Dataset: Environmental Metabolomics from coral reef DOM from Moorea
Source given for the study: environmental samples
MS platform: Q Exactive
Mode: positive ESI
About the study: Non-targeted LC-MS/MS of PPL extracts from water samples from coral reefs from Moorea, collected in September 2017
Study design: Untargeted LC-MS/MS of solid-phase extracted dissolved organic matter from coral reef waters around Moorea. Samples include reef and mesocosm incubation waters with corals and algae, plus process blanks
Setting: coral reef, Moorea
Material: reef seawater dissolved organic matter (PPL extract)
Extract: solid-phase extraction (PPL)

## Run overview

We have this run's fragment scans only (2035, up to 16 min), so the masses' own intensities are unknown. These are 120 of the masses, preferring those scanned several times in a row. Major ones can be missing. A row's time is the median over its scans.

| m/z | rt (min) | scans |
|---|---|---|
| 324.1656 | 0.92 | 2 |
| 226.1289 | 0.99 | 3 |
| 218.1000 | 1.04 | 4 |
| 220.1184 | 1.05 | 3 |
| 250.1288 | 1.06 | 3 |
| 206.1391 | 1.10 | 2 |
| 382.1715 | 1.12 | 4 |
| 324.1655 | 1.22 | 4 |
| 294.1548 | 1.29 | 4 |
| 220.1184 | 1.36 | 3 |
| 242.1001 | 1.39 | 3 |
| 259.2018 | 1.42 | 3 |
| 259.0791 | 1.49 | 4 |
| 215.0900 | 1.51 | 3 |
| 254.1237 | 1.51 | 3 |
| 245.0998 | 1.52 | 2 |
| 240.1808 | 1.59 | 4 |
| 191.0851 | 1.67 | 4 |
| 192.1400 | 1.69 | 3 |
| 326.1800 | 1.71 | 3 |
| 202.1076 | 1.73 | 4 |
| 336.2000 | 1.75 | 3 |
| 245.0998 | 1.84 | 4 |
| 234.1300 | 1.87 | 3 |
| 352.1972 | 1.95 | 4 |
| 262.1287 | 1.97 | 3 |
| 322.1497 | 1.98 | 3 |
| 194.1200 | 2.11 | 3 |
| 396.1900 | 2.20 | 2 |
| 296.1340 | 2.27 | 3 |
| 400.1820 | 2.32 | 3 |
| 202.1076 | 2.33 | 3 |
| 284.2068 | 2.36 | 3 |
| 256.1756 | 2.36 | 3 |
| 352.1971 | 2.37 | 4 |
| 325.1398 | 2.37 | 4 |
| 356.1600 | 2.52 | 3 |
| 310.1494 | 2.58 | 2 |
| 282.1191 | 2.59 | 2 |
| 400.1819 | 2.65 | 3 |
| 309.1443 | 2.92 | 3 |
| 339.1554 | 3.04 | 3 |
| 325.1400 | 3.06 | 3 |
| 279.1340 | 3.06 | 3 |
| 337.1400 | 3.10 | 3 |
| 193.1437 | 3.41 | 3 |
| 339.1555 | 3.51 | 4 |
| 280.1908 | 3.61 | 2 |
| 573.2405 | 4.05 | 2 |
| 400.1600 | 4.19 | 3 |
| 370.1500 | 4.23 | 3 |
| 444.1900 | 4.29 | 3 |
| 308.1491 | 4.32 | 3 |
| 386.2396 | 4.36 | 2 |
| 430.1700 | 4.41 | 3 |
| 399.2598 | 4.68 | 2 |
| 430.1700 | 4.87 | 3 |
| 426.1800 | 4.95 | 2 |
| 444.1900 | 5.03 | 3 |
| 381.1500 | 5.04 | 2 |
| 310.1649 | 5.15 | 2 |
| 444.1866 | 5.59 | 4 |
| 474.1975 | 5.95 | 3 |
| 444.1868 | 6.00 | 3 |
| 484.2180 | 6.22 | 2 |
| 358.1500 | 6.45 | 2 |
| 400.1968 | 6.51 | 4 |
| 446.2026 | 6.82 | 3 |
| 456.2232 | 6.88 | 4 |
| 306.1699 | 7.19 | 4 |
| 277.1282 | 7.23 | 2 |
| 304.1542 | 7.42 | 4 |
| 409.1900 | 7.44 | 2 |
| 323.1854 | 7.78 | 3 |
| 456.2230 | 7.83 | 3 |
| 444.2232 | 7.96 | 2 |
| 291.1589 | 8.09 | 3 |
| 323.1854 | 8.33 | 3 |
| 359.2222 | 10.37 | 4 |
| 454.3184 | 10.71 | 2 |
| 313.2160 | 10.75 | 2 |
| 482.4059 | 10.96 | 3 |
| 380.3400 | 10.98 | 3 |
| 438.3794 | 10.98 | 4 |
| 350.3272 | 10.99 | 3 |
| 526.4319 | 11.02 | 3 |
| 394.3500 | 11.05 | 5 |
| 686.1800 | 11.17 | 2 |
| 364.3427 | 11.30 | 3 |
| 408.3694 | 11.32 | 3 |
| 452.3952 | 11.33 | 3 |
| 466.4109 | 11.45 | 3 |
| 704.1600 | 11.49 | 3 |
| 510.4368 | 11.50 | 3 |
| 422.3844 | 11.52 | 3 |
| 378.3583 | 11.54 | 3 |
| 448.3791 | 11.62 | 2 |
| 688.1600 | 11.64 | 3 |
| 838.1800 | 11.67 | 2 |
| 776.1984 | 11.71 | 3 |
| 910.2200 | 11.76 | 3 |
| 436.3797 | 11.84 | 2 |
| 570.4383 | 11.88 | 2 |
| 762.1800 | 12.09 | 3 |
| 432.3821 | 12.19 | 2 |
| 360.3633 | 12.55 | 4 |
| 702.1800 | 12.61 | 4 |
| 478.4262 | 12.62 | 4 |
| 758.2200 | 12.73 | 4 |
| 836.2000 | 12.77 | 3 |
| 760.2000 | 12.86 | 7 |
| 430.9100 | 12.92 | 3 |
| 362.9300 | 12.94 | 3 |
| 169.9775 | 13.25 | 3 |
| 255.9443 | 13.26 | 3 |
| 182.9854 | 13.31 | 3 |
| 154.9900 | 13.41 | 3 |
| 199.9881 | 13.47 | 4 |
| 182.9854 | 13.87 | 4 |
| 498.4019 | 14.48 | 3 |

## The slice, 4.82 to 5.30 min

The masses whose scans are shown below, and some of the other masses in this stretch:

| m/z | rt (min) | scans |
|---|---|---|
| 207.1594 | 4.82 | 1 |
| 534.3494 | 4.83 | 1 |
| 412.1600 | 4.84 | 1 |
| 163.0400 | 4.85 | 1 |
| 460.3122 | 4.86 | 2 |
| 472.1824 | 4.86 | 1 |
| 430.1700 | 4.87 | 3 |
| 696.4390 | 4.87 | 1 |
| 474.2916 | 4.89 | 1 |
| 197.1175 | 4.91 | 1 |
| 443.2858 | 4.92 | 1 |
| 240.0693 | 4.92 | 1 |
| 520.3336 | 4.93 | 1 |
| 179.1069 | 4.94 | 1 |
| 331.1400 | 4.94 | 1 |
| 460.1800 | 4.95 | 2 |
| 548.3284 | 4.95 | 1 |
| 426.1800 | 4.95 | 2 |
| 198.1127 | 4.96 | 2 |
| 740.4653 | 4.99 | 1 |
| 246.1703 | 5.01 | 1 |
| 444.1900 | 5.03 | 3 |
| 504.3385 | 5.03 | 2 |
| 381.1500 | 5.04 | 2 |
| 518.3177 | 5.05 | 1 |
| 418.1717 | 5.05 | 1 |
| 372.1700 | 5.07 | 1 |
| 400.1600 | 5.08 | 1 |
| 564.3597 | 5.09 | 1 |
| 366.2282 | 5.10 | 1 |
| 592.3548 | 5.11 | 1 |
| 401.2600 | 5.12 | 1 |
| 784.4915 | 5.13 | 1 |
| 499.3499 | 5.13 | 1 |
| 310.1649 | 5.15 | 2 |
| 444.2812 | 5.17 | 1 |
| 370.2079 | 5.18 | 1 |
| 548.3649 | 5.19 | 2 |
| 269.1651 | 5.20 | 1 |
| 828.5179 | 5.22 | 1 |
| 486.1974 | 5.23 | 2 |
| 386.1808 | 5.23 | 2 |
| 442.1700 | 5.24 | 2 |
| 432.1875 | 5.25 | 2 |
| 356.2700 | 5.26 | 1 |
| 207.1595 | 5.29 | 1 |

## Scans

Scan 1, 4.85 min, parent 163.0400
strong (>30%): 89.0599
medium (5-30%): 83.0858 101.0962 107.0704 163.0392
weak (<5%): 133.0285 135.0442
Small ions: 89.0599 C4H9O2+. Commonly read as 89.0599 (polyethylene glycol unit), though other structures fit.

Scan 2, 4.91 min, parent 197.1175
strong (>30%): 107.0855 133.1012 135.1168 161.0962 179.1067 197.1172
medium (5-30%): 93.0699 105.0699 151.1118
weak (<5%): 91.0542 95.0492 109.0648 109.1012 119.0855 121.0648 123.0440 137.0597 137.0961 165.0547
Neutral formula C11H16O3 ([M+H]+); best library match Loliolide, SMILES CC12CC(O)CC(C)(C)C1=CC(=O)O2. Stereochemistry is not determined.
Peak formulas, by exact mass:
m/z 91.0542 C7H7+ (loss of C4H10O3)
m/z 93.0699 C7H9+ (loss of C4H8O3)
m/z 95.0492 C6H7O+ (loss of C5H10O2)
m/z 105.0699 C8H9+ (loss of C3H8O3)
m/z 107.0855 C8H11+ (loss of C3H6O3)
m/z 109.0648 C7H9O+ (loss of C4H8O2)
m/z 109.1012 C8H13+ (loss of C3H4O3)
m/z 119.0855 C9H11+ (loss of C2H6O3)
m/z 121.0648 C8H9O+ (loss of C3H8O2)
m/z 123.0440 C7H7O2+ (loss of C4H10O)
m/z 133.1012 C10H13+ (loss of CH2O2 + H2O)
m/z 135.1168 C10H15+ (loss of CH2O3)
m/z 137.0597 C8H9O2+ (loss of C3H8O)
m/z 137.0961 C9H13O+ (loss of C2H4O2)
m/z 151.1118 C10H15O+ (loss of CH2O2)
m/z 161.0962 C11H13O+ (loss of 2 H2O)
m/z 179.1067 C11H15O2+ (loss of H2O)
m/z 197.1172 C11H17O3+ (precursor)

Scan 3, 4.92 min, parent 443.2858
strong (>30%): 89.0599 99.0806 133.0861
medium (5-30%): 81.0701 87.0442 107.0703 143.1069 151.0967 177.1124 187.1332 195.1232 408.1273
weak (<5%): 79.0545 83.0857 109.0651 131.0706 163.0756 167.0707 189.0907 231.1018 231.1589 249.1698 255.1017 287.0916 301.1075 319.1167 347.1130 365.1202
Likely formula C20H42O10 ([M+H]+, ion C20H43O10+). (p = 0.95).
Structure candidates for C20H42O10 [M+H]+, most likely first:
0.08 CCC(CO)(COCCOCCOCCO)COCCOCCOCCOCCO (in silico)
0.07 CCC(COCCOCCO)(COCCOCCO)COCCOCCOCCO
0.04 CCC(O)COCCOCCOCCOCCOCCOCCOCCOCCO
0.03 OCCOCCOCCOCCOCCCCC(O)COCCOCCOCCO (in silico)
0.78 not listed
Peak formulas, by exact mass:
m/z 81.0701 C6H9+
m/z 83.0857 C6H11+
m/z 87.0442 C4H7O2+
m/z 89.0599 C4H9O2+
m/z 99.0806 C6H11O+
m/z 107.0703 C4H11O3+
m/z 109.0651 C7H9O+
m/z 131.0706 C6H11O3+
m/z 133.0861 C6H13O3+
m/z 143.1069 C8H15O2+
m/z 151.0967 C6H15O4+
m/z 177.1124 C8H17O4+
m/z 187.1332 C10H19O3+
m/z 189.0907 C12H13O2+
m/z 195.1232 C8H19O5+
m/z 231.1018 C14H15O3+
m/z 231.1589 C12H23O4+

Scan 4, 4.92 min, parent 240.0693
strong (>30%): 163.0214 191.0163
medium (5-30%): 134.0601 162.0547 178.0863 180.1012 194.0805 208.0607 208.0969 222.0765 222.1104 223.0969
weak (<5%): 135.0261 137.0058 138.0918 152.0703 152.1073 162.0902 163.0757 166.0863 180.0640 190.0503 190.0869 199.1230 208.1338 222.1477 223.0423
Ion formula probably C11H14NO3S+. (p = 0.62).
Peak formulas, by exact mass:
m/z 134.0601 C8H8NO+ (loss of C3H6O2S)
m/z 162.0547 C9H8NO2+ (loss of C2H6OS)
m/z 163.0214 C9H7OS+ (loss of C2H7NO2)
m/z 178.0863 C10H12NO2+ (loss of CH2OS)
m/z 180.1012 C10H14NO2+ (loss of COS)
m/z 191.0163 C10H7O2S+
m/z 194.0805 C10H12NO3+ (loss of CH2S)
m/z 208.0969 C11H14NO3+ (loss of S)

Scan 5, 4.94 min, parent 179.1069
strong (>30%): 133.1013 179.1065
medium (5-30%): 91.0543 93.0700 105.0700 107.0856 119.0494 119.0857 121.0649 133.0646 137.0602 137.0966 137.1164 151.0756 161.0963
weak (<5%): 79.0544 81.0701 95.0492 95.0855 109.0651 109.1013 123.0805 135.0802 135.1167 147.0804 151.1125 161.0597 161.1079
Appears at about the same time as scan 2, and the two masses fit one molecule, C11H16O3, as [M+H]+ there and [M+H-H2O]+ here. The ion is then C11H15O2+.
Peak formulas, by exact mass:
m/z 79.0544 C6H7+ (loss of C5H8O2)
m/z 81.0701 C6H9+ (loss of C5H6O2)
m/z 91.0543 C7H7+ (loss of C4H8O2)
m/z 93.0700 C7H9+ (loss of C4H6O2)
m/z 95.0492 C6H7O+ (loss of C5H8O)
m/z 95.0855 C7H11+ (loss of C4H4O2)
m/z 105.0700 C8H9+ (loss of C3H6O2)
m/z 107.0856 C8H11+ (loss of C3H4O2)
m/z 109.0651 C7H9O+ (loss of C4H6O)
m/z 109.1013 C8H13+ (loss of C3H2O2)
m/z 119.0494 C8H7O+ (loss of C3H8O)
m/z 119.0857 C9H11+ (loss of C2H4O2)
m/z 121.0649 C8H9O+ (loss of C3H6O)
m/z 123.0805 C8H11O+ (loss of C3H4O)
m/z 133.0646 C9H9O+ (loss of C2H6O)
m/z 133.1013 C10H13+ (loss of CH2O2)
m/z 135.0802 C9H11O+ (loss of C2H4O)
m/z 135.1167 C10H15+ (loss of CO2)
m/z 137.0602 C8H9O2+ (loss of C3H6)
m/z 137.0966 C9H13O+ (loss of C2H2O)
m/z 147.0804 C10H11O+ (loss of CH4O)
m/z 151.0756 C9H11O2+ (loss of C2H4)
m/z 151.1125 C10H15O+ (loss of CO)
m/z 161.0963 C11H13O+ (loss of H2O)
m/z 179.1065 C11H15O2+ (precursor)

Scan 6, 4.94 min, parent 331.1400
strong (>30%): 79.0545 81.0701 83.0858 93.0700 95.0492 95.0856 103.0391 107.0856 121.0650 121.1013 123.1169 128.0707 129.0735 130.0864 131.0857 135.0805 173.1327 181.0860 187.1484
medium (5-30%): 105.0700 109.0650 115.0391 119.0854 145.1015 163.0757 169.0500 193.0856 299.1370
Candidate ion formulas, none certain: C16H19N4O4+, score 0.23. Small ions: 173.1327 C13H17+, 169.0500 C8H9O4+, 135.0805 C9H11O+, 131.0857 C10H11+, 130.0864 C6H12NO2+, 128.0707 C6H10NO2+, 123.1169 C9H15+, 121.1013 C9H13+, 121.0650 C8H9O+, 119.0854 C9H11+, 115.0391 C5H7O3+, 109.0650 C7H9O+, 107.0856 C8H11+, 105.0700 C8H9+, 103.0391 C4H7O3+, 95.0856 C7H11+, 95.0492 C6H7O+, 93.0700 C7H9+, 83.0858 C6H11+, 81.0701 C6H9+, 79.0545 C6H7+.

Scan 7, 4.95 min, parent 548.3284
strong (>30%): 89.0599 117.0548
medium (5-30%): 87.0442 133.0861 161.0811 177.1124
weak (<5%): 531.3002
Likely COC(=O)COCCOCCOCCOCCOCCOCCOCCOCCOCCOCCO (C23H46O13, [M+NH4]+). (p = 0.73).
Structure candidates for C23H46O13 [M+NH4]+, most likely first:
0.73 COC(=O)COCCOCCOCCOCCOCCOCCOCCOCCOCCOCCO
0.04 O=C(O)CCOCCOCCOCCOCCOCCOCCOCCOCCOCCOCCO
0.23 not listed
Peak formulas, by exact mass:
m/z 87.0442 C4H7O2+
m/z 89.0599 C4H9O2+ from *CCOCCO
m/z 117.0548 C5H9O3+
m/z 133.0861 C6H13O3+ from *CCOCCOCCO
m/z 161.0811 C7H13O4+
m/z 177.1124 C8H17O4+ from *CCOCCOCCOCCO

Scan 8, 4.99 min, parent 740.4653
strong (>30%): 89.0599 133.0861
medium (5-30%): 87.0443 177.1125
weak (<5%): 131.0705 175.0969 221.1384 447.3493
Likely HO-PEG16-OH, OCCOCCOCCOCCOCCOCCOCCOCCOCCOCCOCCOCCOCCOCCOCCOCCO (C32H66O17, [M+NH4]+). (p = 0.84). Likely class: Organooxygen compounds.
Structure candidates for C32H66O17 [M+NH4]+, most likely first:
0.84 HO-PEG16-OH, OCCOCCOCCOCCOCCOCCOCCOCCOCCOCCOCCOCCOCCOCCOCCOCCO
0.16 not listed
Peak formulas, by exact mass:
m/z 87.0443 C4H7O2+
m/z 89.0599 C4H9O2+ from *CCOCCO
m/z 131.0705 C6H11O3+
m/z 133.0861 C6H13O3+ from *CCOCCOCCO
m/z 177.1125 C8H17O4+ from *CCOCCOCCOCCO

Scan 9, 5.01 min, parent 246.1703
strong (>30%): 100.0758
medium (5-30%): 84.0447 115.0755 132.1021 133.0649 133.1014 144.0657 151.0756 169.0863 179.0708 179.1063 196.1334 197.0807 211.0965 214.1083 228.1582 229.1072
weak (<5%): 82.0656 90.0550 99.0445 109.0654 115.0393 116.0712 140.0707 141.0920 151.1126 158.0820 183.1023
Ion formula C12H24NO4+; adduct and structure open. (p = 1.00).
Peak formulas, by exact mass:
m/z 84.0447 C4H6NO+ (loss of C8H18O3)
m/z 90.0550 C3H8NO2+ (loss of C9H16O2)
m/z 99.0445 C5H7O2+ (loss of C7H17NO2)
m/z 100.0758 C5H10NO+ (loss of C7H14O3)
m/z 115.0393 C5H7O3+ (loss of C7H17NO)
m/z 115.0755 C6H11O2+ (loss of C6H13NO2)
m/z 116.0712 C5H10NO2+ (loss of C7H14O2)
m/z 132.1021 C6H14NO2+ (loss of C6H10O2)
m/z 133.0649 C9H9O+
m/z 133.1014 C10H13+
m/z 144.0657 C6H10NO3+ (loss of C6H14O)
m/z 151.0756 C9H11O2+
m/z 151.1126 C10H15O+
m/z 158.0820 C7H12NO3+ (loss of C5H12O)
m/z 169.0863 C9H13O3+
m/z 179.1063 C11H15O2+
m/z 183.1023 C10H15O3+
m/z 196.1334 C11H18NO2+

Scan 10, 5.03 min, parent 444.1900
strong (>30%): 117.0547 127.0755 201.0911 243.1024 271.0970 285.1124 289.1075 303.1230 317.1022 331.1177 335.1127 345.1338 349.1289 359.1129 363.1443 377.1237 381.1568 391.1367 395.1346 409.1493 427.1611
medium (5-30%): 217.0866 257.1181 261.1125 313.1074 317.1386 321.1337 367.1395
Small ions: 127.0755 C7H11O2+, 117.0547 C5H9O3+.

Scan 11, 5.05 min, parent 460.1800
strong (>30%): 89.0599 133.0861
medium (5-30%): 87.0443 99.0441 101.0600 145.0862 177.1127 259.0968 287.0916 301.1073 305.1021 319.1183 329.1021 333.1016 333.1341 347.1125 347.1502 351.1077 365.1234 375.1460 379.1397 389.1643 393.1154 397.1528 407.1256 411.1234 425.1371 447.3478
Likely formula C20H26O11 ([M+NH4]+, ion C20H30NO11+). (p = 0.93).
Peak formulas, by exact mass:
m/z 87.0443 C4H7O2+
m/z 89.0599 C4H9O2+
m/z 99.0441 C5H7O2+
m/z 101.0600 C5H9O2+
m/z 133.0861 C6H13O3+
m/z 145.0862 C7H13O3+
m/z 177.1127 C8H17O4+
m/z 301.1073 C17H17O5+
m/z 319.1183 C17H19O6+
m/z 329.1021 C18H17O6+
m/z 333.1341 C18H21O6+
m/z 347.1125 C18H19O7+
m/z 347.1502 C19H23O6+
m/z 351.1077 C17H19O8+
m/z 365.1234 C18H21O8+
m/z 379.1397 C19H23O8+

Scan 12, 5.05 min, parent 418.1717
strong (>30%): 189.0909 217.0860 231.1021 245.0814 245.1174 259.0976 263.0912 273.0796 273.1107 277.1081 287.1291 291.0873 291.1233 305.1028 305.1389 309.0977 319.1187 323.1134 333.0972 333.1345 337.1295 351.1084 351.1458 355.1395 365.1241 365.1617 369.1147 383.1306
Likely formula C18H24O10 ([M+NH4]+, ion C18H28NO10+). (p = 0.94).
Peak formulas, by exact mass:
m/z 189.0909 C12H13O2+
m/z 217.0860 C13H13O3+
m/z 245.1174 C15H17O3+
m/z 259.0976 C15H15O4+
m/z 277.1081 C15H17O5+
m/z 287.1291 C17H19O4+
m/z 291.0873 C15H15O6+
m/z 291.1233 C16H19O5+
m/z 305.1028 C16H17O6+
m/z 305.1389 C17H21O5+
m/z 309.0977 C15H17O7+
m/z 319.1187 C17H19O6+
m/z 323.1134 C16H19O7+
m/z 333.0972 C17H17O7+
m/z 337.1295 C17H21O7+
m/z 351.1084 C17H19O8+
m/z 355.1395 C17H23O8+ (loss of CH5NO2)
m/z 365.1241 C18H21O8+ (loss of 2 H2O + NH3)

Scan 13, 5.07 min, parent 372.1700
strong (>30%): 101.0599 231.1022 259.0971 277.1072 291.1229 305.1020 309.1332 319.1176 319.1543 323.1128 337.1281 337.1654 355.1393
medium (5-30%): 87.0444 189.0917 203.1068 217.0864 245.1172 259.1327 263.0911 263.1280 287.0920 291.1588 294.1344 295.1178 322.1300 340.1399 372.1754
Probably not a sample metabolite as such: calcium adduct ion, CaC16H30NO6+. (p = 0.80)

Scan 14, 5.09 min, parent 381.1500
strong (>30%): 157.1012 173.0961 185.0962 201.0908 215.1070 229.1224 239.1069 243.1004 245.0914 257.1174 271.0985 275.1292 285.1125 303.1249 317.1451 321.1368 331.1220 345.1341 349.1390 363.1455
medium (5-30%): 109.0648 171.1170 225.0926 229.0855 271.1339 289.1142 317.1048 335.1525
Small ions: 171.1170 C13H15+, 157.1012 C12H13+, 109.0648 C7H9O+.

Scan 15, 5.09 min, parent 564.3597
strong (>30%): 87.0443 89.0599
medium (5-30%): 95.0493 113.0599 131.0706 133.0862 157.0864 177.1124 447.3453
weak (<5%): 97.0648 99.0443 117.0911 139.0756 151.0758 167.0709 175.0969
Likely dodecaethylene glycol, OCCOCCOCCOCCOCCOCCOCCOCCOCCOCCOCCOCCO (C24H50O13, [M+NH4]+). (p = 0.85). Likely class: Organooxygen compounds.
Structure candidates for C24H50O13 [M+NH4]+, most likely first:
0.85 dodecaethylene glycol, OCCOCCOCCOCCOCCOCCOCCOCCOCCOCCOCCOCCO
0.15 not listed
Peak formulas, by exact mass:
m/z 87.0443 C4H7O2+
m/z 89.0599 C4H9O2+ from *CCOCCO
m/z 95.0493 C6H7O+
m/z 113.0599 C6H9O2+
m/z 131.0706 C6H11O3+
m/z 133.0862 C6H13O3+ from *CCOCCOCCO
m/z 139.0756 C8H11O2+
m/z 157.0864 C8H13O3+
m/z 175.0969 C8H15O4+
m/z 177.1124 C8H17O4+ from *CCOCCOCCOCCO

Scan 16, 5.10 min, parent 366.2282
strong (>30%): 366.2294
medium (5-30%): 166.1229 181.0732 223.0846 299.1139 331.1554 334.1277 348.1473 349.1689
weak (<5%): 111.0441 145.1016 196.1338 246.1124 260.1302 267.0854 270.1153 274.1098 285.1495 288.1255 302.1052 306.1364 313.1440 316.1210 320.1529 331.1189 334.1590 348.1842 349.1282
Small ions: 166.1229 C10H16NO+, 145.1016 C11H13+, 111.0441 C6H7O2+.

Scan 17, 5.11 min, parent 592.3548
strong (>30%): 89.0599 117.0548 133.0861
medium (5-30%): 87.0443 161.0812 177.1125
Likely COC(=O)COCCOCCOCCOCCOCCOCCOCCOCCOCCOCCOCCO (C25H50O14, [M+NH4]+). (p = 0.74).
Structure candidates for C25H50O14 [M+NH4]+, most likely first:
0.74 COC(=O)COCCOCCOCCOCCOCCOCCOCCOCCOCCOCCOCCO
0.26 not listed
Peak formulas, by exact mass:
m/z 87.0443 C4H7O2+
m/z 89.0599 C4H9O2+ from *CCOCCO
m/z 117.0548 C5H9O3+
m/z 133.0861 C6H13O3+ from *CCOCCOCCO
m/z 161.0812 C7H13O4+
m/z 177.1125 C8H17O4+ from *CCOCCOCCOCCO

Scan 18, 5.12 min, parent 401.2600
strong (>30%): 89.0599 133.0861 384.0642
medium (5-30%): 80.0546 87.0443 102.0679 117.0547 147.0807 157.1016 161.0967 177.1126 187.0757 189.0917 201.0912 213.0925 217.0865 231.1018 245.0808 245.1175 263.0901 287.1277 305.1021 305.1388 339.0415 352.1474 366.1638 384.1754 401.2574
Small ions: 157.1016 C12H13+, 133.0861 C6H13O3+, 117.0547 C5H9O3+, 89.0599 C4H9O2+, 87.0443 C4H7O2+. Commonly read as 133.0861 (polyethylene glycol unit), 89.0599 (polyethylene glycol unit), though other structures fit.

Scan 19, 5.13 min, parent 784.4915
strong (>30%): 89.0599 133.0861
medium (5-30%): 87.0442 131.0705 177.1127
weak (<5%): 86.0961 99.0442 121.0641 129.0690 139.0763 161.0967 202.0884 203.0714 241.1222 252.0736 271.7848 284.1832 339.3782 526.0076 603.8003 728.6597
Likely HO-PEG17-OH, OCCOCCOCCOCCOCCOCCOCCOCCOCCOCCOCCOCCOCCOCCOCCOCCOCCO (C34H70O18, [M+NH4]+). (p = 0.85).
Structure candidates for C34H70O18 [M+NH4]+, most likely first:
0.85 HO-PEG17-OH, OCCOCCOCCOCCOCCOCCOCCOCCOCCOCCOCCOCCOCCOCCOCCOCCOCCO
0.15 not listed
Peak formulas, by exact mass:
m/z 87.0442 C4H7O2+
m/z 89.0599 C4H9O2+ from *CCOCCO
m/z 131.0705 C6H11O3+
m/z 133.0861 C6H13O3+ from *CCOCCOCCO
m/z 177.1127 C8H17O4+ from *CCOCCOCCOCCO

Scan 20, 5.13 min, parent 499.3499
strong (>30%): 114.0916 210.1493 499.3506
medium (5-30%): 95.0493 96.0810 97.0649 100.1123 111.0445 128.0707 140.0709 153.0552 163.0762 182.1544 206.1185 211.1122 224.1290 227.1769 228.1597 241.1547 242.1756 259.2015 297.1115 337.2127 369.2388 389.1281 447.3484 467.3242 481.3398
Likely formula C25H46N4O6 ([M+H]+, ion C25H47N4O6+). (p = 0.97). Likely class: Fatty Acyls.
Peak formulas, by exact mass:
m/z 95.0493 C6H7O+
m/z 96.0810 C6H10N+
m/z 97.0649 C6H9O+
m/z 100.1123 C6H14N+
m/z 111.0445 C6H7O2+
m/z 114.0916 C6H12NO+
m/z 128.0707 C6H10NO2+
m/z 140.0709 C7H10NO2+
m/z 153.0552 C8H9O3+
m/z 163.0762 C10H11O2+
m/z 182.1544 C11H20NO+
m/z 206.1185 C12H16NO2+
m/z 210.1493 C12H20NO2+
m/z 211.1122 C15H15O+
m/z 224.1290 C12H18NO3+
m/z 228.1597 C12H22NO3+
m/z 241.1547 C12H21N2O3+
m/z 242.1756 C13H24NO3+
m/z 259.2015 C13H27N2O3+
m/z 337.2127 C18H29N2O4+ (loss of C7H18N2O2)
m/z 369.2388 C19H33N2O5+ (loss of C6H14N2O)
m/z 467.3242 C24H43N4O5+ (loss of CH4O)
m/z 481.3398 C25H45N4O5+ (loss of H2O)
m/z 499.3506 C25H47N4O6+ (precursor)

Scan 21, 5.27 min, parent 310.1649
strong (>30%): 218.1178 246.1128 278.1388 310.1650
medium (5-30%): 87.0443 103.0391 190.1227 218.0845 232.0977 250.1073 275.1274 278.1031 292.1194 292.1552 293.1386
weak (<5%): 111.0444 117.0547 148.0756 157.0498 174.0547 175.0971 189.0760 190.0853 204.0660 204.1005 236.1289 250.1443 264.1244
Ion formula C16H24NO5+; adduct and structure open. (p = 1.00).
Peak formulas, by exact mass:
m/z 87.0443 C4H7O2+
m/z 103.0391 C4H7O3+
m/z 111.0444 C6H7O2+ (loss of C10H17NO3)
m/z 189.0760 C8H13O5+ (loss of C8H11N)
m/z 190.1227 C12H16NO+ (loss of C4H8O4)
m/z 218.1178 C13H16NO2+ (loss of C3H8O3)
m/z 232.0977 C13H14NO3+
m/z 246.1128 C14H16NO3+
m/z 250.1073 C13H16NO4+ (loss of C3H8O)
m/z 275.1274 C16H19O4+ (loss of H2O + NH3)
m/z 278.1388 C15H20NO4+ (loss of CH4O)
m/z 292.1552 C16H22NO4+ (loss of H2O)
m/z 293.1386 C16H21O5+ (loss of NH3)
m/z 310.1650 C16H24NO5+ (precursor)

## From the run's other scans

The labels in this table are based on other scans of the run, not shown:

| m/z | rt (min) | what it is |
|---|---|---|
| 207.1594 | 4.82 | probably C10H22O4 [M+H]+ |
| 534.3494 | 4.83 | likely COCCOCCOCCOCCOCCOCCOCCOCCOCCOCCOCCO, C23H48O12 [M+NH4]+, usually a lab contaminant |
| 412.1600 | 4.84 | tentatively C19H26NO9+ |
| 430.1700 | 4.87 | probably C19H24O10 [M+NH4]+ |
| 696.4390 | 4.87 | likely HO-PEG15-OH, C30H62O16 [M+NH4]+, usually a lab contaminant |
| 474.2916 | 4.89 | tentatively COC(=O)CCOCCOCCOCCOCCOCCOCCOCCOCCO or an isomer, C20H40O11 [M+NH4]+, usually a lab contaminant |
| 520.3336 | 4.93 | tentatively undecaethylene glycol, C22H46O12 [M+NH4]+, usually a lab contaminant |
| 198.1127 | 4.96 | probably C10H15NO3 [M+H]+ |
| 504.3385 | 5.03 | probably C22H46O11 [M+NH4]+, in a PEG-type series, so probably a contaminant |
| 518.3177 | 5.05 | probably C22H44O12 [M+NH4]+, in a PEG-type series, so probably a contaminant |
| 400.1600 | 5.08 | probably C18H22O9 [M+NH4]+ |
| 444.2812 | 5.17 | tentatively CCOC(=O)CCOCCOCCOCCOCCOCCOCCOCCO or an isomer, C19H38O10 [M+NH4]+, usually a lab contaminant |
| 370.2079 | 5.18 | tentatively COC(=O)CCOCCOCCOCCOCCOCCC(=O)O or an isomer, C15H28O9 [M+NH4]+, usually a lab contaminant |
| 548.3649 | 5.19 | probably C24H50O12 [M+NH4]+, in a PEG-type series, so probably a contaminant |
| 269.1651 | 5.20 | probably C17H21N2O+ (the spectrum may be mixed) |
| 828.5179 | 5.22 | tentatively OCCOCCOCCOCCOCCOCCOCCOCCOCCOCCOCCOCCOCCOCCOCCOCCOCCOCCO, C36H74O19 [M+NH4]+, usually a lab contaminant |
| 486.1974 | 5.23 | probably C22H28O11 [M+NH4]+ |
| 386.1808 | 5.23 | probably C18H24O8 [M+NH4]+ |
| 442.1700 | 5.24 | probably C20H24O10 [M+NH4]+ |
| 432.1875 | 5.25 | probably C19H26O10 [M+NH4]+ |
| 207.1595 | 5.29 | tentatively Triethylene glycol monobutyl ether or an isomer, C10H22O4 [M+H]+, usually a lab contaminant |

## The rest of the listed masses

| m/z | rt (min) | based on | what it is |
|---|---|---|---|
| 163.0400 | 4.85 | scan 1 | not assigned |
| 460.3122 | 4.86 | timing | probably [M+NH4]+ of the molecule that gives 443.2858 (C20H42O10), in a PEG-type series, so probably a contaminant |
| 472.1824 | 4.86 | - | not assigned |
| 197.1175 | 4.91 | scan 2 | putatively Loliolide, C11H16O3 [M+H]+ |
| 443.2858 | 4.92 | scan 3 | probably C20H42O10 [M+H]+, in a PEG-type series, so probably a contaminant |
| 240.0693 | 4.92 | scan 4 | tentatively C11H14NO3S+ |
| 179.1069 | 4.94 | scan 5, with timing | probably [M+H-H2O]+ of the molecule that gives 197.1175 (putatively Loliolide) |
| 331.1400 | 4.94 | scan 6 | not assigned |
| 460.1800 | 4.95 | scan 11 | probably C20H26O11 [M+NH4]+ |
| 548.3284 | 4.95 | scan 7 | likely COC(=O)COCCOCCOCCOCCOCCOCCOCCOCCOCCOCCO, C23H46O13 [M+NH4]+, usually a lab contaminant |
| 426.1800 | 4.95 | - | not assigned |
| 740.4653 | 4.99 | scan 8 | likely HO-PEG16-OH, C32H66O17 [M+NH4]+, usually a lab contaminant |
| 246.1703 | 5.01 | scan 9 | C12H24NO4+ |
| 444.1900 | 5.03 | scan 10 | not assigned |
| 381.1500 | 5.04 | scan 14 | not assigned |
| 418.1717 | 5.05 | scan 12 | probably C18H24O10 [M+NH4]+ |
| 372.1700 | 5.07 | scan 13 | probably a calcium adduct ion |
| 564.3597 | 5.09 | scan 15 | likely dodecaethylene glycol, C24H50O13 [M+NH4]+, usually a lab contaminant |
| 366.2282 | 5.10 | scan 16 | not assigned |
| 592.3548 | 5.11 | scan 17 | likely COC(=O)COCCOCCOCCOCCOCCOCCOCCOCCOCCOCCOCCO, C25H50O14 [M+NH4]+, usually a lab contaminant |
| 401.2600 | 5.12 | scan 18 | not assigned |
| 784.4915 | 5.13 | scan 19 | likely HO-PEG17-OH, C34H70O18 [M+NH4]+, usually a lab contaminant |
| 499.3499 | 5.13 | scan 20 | probably C25H46N4O6 [M+H]+ |
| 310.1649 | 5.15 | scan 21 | C16H24NO5+ |
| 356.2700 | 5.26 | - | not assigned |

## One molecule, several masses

- At 4.91 min, 2 masses probably come from one molecule, putatively Loliolide (C11H16O3): 197.1175 [M+H]+ and 179.1069 [M+H-H2O]+.
- At 4.92 min, 2 masses probably come from one molecule, C20H42O10, in a PEG-type series, so probably a contaminant: 443.2858 [M+H]+ and 460.3122 [M+NH4]+.